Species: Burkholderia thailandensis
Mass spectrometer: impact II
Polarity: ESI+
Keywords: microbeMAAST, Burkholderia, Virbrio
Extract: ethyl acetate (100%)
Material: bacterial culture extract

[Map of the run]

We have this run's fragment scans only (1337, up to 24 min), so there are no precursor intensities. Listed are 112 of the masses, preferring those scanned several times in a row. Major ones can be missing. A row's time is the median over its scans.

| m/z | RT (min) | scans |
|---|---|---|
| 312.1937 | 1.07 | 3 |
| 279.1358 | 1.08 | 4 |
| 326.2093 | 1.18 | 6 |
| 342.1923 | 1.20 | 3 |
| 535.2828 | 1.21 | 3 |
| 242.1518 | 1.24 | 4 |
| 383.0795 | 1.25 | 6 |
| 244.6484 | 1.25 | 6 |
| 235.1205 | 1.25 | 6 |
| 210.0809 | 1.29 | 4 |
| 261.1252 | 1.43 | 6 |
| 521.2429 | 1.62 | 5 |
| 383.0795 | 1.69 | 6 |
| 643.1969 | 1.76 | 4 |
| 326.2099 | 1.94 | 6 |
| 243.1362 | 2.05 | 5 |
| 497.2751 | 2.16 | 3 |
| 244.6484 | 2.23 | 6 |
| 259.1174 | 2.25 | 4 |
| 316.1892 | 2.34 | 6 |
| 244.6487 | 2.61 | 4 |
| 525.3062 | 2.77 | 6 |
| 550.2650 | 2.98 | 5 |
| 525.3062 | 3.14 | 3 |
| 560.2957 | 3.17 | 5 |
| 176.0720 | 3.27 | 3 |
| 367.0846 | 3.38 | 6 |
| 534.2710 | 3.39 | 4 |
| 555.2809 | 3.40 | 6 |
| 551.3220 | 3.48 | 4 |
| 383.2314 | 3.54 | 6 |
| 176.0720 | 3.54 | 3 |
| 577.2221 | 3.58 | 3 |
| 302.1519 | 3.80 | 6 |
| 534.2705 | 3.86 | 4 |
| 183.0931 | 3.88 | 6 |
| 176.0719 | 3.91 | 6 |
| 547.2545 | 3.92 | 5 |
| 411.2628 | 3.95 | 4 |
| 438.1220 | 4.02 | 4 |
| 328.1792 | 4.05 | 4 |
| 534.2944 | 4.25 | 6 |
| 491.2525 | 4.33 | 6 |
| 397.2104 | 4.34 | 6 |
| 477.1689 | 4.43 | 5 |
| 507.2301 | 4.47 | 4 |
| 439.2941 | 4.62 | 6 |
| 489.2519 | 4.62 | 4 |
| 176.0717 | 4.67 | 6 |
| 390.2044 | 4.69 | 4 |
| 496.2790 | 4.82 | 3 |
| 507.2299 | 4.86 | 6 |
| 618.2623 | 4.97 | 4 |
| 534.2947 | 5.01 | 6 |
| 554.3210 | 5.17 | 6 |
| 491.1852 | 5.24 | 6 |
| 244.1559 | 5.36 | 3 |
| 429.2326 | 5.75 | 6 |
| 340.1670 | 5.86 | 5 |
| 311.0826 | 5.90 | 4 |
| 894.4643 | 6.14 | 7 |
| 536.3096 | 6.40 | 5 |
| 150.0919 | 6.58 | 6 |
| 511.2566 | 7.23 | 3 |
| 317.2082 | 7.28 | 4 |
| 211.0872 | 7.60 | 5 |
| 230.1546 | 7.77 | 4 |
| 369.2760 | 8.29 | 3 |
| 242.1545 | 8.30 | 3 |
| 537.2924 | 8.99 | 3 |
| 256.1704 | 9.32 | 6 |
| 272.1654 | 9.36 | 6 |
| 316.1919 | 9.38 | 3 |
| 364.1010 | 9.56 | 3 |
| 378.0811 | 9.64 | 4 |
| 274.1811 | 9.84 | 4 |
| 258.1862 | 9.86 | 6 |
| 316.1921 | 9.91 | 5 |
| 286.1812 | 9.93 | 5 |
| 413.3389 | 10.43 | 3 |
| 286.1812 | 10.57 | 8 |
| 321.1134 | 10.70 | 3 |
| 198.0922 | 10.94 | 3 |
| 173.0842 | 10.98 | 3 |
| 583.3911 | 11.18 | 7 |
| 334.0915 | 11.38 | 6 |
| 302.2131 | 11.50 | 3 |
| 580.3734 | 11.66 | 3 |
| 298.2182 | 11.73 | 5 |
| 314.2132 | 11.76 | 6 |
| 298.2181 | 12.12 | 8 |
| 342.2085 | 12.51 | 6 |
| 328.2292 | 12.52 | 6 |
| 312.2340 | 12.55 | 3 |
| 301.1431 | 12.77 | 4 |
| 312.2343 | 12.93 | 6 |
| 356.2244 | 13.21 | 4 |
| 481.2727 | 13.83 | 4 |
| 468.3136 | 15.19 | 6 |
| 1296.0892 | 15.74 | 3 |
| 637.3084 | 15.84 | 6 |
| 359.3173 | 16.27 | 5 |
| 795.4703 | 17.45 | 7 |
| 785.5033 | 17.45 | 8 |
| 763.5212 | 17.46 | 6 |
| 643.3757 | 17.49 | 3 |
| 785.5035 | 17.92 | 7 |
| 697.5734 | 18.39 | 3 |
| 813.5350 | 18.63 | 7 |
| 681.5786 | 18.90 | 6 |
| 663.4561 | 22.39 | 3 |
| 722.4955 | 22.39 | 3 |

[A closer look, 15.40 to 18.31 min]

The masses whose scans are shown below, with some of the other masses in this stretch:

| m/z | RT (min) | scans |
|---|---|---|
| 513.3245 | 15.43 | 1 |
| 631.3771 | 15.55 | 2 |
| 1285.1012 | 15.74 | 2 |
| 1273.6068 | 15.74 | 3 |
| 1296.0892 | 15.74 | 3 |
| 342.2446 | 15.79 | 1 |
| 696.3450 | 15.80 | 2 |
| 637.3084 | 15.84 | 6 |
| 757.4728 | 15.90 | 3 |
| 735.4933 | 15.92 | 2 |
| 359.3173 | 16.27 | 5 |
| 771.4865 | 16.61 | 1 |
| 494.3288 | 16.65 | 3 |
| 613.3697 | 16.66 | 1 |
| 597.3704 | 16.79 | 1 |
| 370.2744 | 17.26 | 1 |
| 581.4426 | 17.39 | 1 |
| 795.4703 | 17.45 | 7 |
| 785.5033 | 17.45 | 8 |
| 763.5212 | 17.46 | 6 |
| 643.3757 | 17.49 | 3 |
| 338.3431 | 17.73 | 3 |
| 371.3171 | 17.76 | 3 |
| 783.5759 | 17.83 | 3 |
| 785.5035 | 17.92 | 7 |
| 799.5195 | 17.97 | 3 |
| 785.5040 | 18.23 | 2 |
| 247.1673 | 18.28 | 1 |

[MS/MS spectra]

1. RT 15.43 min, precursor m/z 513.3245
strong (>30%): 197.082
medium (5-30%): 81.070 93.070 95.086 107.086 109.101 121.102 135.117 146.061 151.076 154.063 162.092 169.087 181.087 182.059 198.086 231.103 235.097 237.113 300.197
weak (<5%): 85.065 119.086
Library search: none. No formula scored well. Small ions: 135.117 C10H15+, 121.102 C9H13+, 109.101 C8H13+, 107.086 C8H11+, 95.086 C7H11+, 93.070 C7H9+, 81.070 C6H9+.

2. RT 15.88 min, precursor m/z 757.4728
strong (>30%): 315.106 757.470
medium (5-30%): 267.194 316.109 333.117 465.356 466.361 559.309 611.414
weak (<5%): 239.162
C38H70NaO13+; most likely C38H70O13 as [M+Na]+. No structure assigned. Confidence 0.99. Class: Fatty Acyls.
Peaks: 239.162 C12H24NaO3+; 611.414 C32H60NaO9+ loss of C6H10O4; 757.470 precursor
Possible structures for C38H70O13 [M+Na]+ (probability): 21% CCCCCCCCCCCC(CC(=O)OC(CCCCCCCCC)CC(=O)O)OC1OC(C)C(O)C(O)C1OC1OC(C)C(O)C(O)C1O (in silico); 79% not listed

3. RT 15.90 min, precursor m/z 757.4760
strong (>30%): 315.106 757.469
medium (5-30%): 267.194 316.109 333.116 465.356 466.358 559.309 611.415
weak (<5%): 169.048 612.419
C38H70NaO13+; most likely C38H70O13 as [M+Na]+. No structure assigned. Confidence 0.99. Class: Fatty Acyls.
Peaks: 611.415 C32H60NaO9+ loss of C6H10O4; 757.469 precursor
Possible structures for C38H70O13 [M+Na]+ (probability): 21% CCCCCCCCCCCC(CC(=O)OC(CCCCCCCCC)CC(=O)O)OC1OC(C)C(O)C(O)C1OC1OC(C)C(O)C(O)C1O (in silico); 79% not listed

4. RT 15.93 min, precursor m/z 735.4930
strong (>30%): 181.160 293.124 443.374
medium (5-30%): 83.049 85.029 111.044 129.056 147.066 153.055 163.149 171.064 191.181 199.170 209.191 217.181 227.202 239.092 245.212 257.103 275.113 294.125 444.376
Appears at about the same time as scan 2, and the two masses fit one molecule, C38H70O13, as [M+Na]+ there and [M+H]+ here. That would make the ion C38H71O13+.
Peaks: 83.049 C5H7O+; 85.029 C4H5O2+; 111.044 C6H7O2+; 129.056 C6H9O3+; 147.066 C6H11O4+; 153.055 C8H9O3+; 163.149 C12H19+; 171.064 C8H11O4+; 181.160 C12H21O+; 191.181 C14H23+; 199.170 C12H23O2+; 209.191 C14H25O+; 217.181 C12H25O3+; 227.202 C14H27O2+; 239.092 C12H15O5+; 245.212 C14H29O3+; 257.103 C12H17O6+; 275.113 C12H19O7+; 293.124 C12H21O8+; 443.374 C26H51O5+
Possible structures for C38H70O13 [M+H]+ (probability): 12% CCCCCCCCCCCC(CC(=O)OC(CCCCCCCCC)CC(=O)O)OC1OC(C)C(O)C(O)C1OC1OC(C)C(O)C(O)C1O (in silico); 6% CCCCCCCCCCCC(CC(=O)O)OC(=O)CC(CCCCCCCCC)OC1OC(C)C(O)C(O)C1OC1OC(C)C(O)C(O)C1O (in silico); 82% not listed

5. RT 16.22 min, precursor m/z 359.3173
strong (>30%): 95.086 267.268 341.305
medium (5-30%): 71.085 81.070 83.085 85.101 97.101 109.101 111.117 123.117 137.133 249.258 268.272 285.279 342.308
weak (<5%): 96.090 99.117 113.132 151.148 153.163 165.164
Tentative: MG 18:0 (C21H42O4, [M+H]+). (monoacylglycerol).
Peaks: 71.085 C5H11+; 81.070 C6H9+; 83.085 C6H11+; 85.101 C6H13+; 95.086 C7H11+; 97.101 C7H13+; 99.117 C7H15+; 109.101 C8H13+; 111.117 C8H15+; 123.117 C9H15+; 137.133 C10H17+; 151.148 C11H19+; 165.164 C12H21+; 249.258 C18H33+; 267.268 C18H35O+ loss of C3H8O3; 285.279 C18H37O2+ loss of C3H6O2; 341.305 C21H41O3+ loss of H2O

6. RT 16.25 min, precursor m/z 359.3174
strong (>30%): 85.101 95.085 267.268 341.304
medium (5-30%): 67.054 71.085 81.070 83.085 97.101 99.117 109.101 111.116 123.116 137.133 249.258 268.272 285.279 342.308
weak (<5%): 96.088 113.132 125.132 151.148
Tentative: MG 18:0 (C21H42O4, [M+H]+).
Peaks: 67.054 C5H7+; 71.085 C5H11+; 81.070 C6H9+; 83.085 C6H11+; 85.101 C6H13+; 95.085 C7H11+; 97.101 C7H13+; 99.117 C7H15+; 109.101 C8H13+; 111.116 C8H15+; 123.116 C9H15+; 125.132 C9H17+; 137.133 C10H17+; 151.148 C11H19+; 249.258 C18H33+; 267.268 C18H35O+ loss of C3H8O3; 285.279 C18H37O2+ loss of C3H6O2; 341.304 C21H41O3+ loss of H2O

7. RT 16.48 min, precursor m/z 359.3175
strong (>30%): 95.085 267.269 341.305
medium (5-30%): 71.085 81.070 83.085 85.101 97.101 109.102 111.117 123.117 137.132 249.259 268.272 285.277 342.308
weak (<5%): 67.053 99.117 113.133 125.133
Tentative: MG 18:0 (C21H42O4, [M+H]+).
Peaks: 67.053 C5H7+; 71.085 C5H11+; 81.070 C6H9+; 83.085 C6H11+; 85.101 C6H13+; 95.085 C7H11+; 97.101 C7H13+; 99.117 C7H15+; 109.102 C8H13+; 111.117 C8H15+; 123.117 C9H15+; 125.133 C9H17+; 137.132 C10H17+; 249.259 C18H33+; 267.269 C18H35O+ loss of C3H8O3; 285.277 C18H37O2+ loss of C3H6O2; 341.305 C21H41O3+ loss of H2O

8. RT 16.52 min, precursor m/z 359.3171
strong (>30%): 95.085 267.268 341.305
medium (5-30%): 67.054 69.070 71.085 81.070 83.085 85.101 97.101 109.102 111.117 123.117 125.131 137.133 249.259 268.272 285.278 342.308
C21H42O4, [M+H]+: MG 18:0 or an isomer (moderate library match). Compound class: monoacylglycerol.
Peaks: 67.054 C5H7+; 69.070 C5H9+; 71.085 C5H11+; 81.070 C6H9+; 83.085 C6H11+; 85.101 C6H13+; 95.085 C7H11+; 97.101 C7H13+; 109.102 C8H13+; 111.117 C8H15+; 123.117 C9H15+; 125.131 C9H17+; 137.133 C10H17+; 249.259 C18H33+; 267.268 C18H35O+ loss of C3H8O3; 285.278 C18H37O2+ loss of C3H6O2; 341.305 C21H41O3+ loss of H2O

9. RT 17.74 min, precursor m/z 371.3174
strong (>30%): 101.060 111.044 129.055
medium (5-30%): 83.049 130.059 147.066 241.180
Neutral formula C22H42O4 ([M+H]+); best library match Di(2-ethylhexyl) adipate, SMILES CCCCC(CC)COC(=O)CCCCC(=O)OCC(CC)CCCC.
Peaks: 83.049 C5H7O+; 101.060 C5H9O2+; 111.044 C6H7O2+; 129.055 C6H9O3+; 147.066 C6H11O4+; 241.180 C14H25O3+ from *C(=O)CCCCC(=O)OCC(CC)CCCC

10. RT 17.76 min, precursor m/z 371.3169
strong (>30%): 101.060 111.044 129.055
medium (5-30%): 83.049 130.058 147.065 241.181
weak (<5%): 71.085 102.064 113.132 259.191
Putatively Di(2-ethylhexyl) adipate (C22H42O4, [M+H]+): CCCCC(CC)COC(=O)CCCCC(=O)OCC(CC)CCCC. Class: Lipids and lipid-like molecules > Fatty Acyls.
Peaks: 71.085 C5H11+; 83.049 C5H7O+; 101.060 C5H9O2+; 111.044 C6H7O2+; 129.055 C6H9O3+; 147.065 C6H11O4+; 241.181 C14H25O3+ from *C(=O)CCCCC(=O)OCC(CC)CCCC; 259.191 C14H27O4+ from *OC(=O)CCCCC(=O)OCC(CC)CCCC

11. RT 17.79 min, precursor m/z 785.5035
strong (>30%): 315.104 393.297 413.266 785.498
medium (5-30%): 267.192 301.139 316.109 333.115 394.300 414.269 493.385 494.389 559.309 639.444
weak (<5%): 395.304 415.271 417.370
C40H74NaO13+; most likely C40H74O13 as [M+Na]+. No structure assigned. Confidence 0.99. Class: Fatty Acyls.
Peaks: 267.192 C14H28NaO3+; 639.444 C34H64NaO9+ loss of C6H10O4; 785.498 precursor
Possible structures for C40H74O13 [M+Na]+ (probability): 31% CCCCCCCCCCCC(CC(=O)O)OC(=O)CC(CCCCCCCCCCC)OC1OC(C)C(O)C(O)C1OC1OC(C)C(O)C(O)C1O; 3% CCCCCCCCCCCC(O)CC(=O)C(C(=O)O)(C(O)CCCCCCCCCCC)C1OC(C)C(O)C(O)C1OC1OC(C)C(O)C(O)C1O; 66% not listed

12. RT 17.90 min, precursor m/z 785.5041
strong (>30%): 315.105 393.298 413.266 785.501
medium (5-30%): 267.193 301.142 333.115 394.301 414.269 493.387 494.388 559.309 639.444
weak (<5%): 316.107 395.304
C40H74NaO13+; most likely C40H74O13 as [M+Na]+. No structure assigned. Confidence 0.99. Class: Fatty Acyls.
Peaks: 267.193 C14H28NaO3+; 333.115 C12H22NaO9+; 639.444 C34H64NaO9+ loss of C6H10O4; 785.501 precursor
Possible structures for C40H74O13 [M+Na]+ (probability): 31% CCCCCCCCCCCC(CC(=O)O)OC(=O)CC(CCCCCCCCCCC)OC1OC(C)C(O)C(O)C1OC1OC(C)C(O)C(O)C1O; 3% CCCCCCCCCCCC(O)CC(=O)C(C(=O)O)(C(O)CCCCCCCCCCC)C1OC(C)C(O)C(O)C1OC1OC(C)C(O)C(O)C1O; 66% not listed

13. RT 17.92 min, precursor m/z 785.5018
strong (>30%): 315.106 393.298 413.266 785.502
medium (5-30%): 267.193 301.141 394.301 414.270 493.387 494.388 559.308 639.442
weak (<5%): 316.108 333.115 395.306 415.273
C40H74NaO13+; most likely C40H74O13 as [M+Na]+. No structure assigned. Confidence 0.99. Class: Fatty Acyls.
Peaks: 267.193 C14H28NaO3+; 639.442 C34H64NaO9+ loss of C6H10O4; 785.502 precursor
Possible structures for C40H74O13 [M+Na]+ (probability): 31% CCCCCCCCCCCC(CC(=O)O)OC(=O)CC(CCCCCCCCCCC)OC1OC(C)C(O)C(O)C1OC1OC(C)C(O)C(O)C1O; 3% CCCCCCCCCCCC(O)CC(=O)C(C(=O)O)(C(O)CCCCCCCCCCC)C1OC(C)C(O)C(O)C1OC1OC(C)C(O)C(O)C1O; 66% not listed

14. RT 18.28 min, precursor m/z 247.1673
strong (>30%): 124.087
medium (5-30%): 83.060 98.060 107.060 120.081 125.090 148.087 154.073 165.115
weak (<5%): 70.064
Best ion formula, uncertain: C12H19N6+. Confidence 0.74.
Peaks: 70.064 C4H8N+ loss of C8H11N5; 83.060 C4H7N2+ loss of C8H12N4; 107.060 C6H7N2+ loss of C6H12N4; 120.081 C8H10N+ loss of C4H9N5; 124.087 C6H10N3+ loss of C6H9N3; 148.087 C8H10N3+ loss of C4H9N3; 165.115 C8H13N4+ loss of C4H6N2

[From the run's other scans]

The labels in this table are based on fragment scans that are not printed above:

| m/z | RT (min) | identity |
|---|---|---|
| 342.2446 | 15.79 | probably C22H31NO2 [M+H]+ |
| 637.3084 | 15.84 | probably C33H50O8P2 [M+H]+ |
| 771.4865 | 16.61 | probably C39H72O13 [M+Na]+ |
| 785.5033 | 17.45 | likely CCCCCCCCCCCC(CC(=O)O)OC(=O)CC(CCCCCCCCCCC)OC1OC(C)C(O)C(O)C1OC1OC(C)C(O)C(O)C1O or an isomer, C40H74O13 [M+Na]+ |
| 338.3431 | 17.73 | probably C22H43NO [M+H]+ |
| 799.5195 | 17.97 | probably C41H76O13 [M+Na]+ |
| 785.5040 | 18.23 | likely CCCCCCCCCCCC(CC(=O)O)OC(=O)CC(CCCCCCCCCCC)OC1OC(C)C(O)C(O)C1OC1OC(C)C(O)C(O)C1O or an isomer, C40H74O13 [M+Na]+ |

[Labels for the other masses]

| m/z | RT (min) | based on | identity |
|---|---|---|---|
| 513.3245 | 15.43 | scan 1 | unknown |
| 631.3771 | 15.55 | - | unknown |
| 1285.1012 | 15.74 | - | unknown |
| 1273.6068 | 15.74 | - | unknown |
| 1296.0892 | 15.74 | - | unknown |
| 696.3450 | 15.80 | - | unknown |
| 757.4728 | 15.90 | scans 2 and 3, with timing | probably [M+Na]+ of the molecule that gives 735.4933 (C38H70O13) |
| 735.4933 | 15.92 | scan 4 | probably C38H70O13 [M+H]+ |
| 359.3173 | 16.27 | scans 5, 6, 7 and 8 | tentatively MG 18:0 or an isomer, C21H42O4 [M+H]+ |
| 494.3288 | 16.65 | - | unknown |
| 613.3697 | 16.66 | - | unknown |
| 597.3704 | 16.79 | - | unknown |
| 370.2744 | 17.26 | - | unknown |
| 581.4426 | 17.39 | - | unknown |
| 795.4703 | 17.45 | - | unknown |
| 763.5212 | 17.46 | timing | probably [M+H]+ of the molecule that gives 785.5033 (C40H74O13) |
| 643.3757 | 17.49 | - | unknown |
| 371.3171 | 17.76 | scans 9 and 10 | putatively Di(2-ethylhexyl) adipate, C22H42O4 [M+H]+, usually a lab contaminant |
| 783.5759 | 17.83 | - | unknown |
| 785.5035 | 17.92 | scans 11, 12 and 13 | probably C40H74O13 [M+Na]+ |
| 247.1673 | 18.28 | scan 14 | tentatively C12H19N6+ |

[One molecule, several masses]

- At 15.92 min, 2 masses probably come from one molecule, C38H70O13: 735.4933 [M+H]+ and 757.4728 [M+Na]+.
- At 17.45 min, 2 masses probably come from one molecule, likely CCCCCCCCCCCC(CC(=O)O)OC(=O)CC(CCCCCCCCCCC)OC1OC(C)C(O)C(O)C1OC1OC(C)C(O)C(O)C1O or an isomer (C40H74O13): 785.5033 [M+Na]+ and 763.5212 [M+H]+.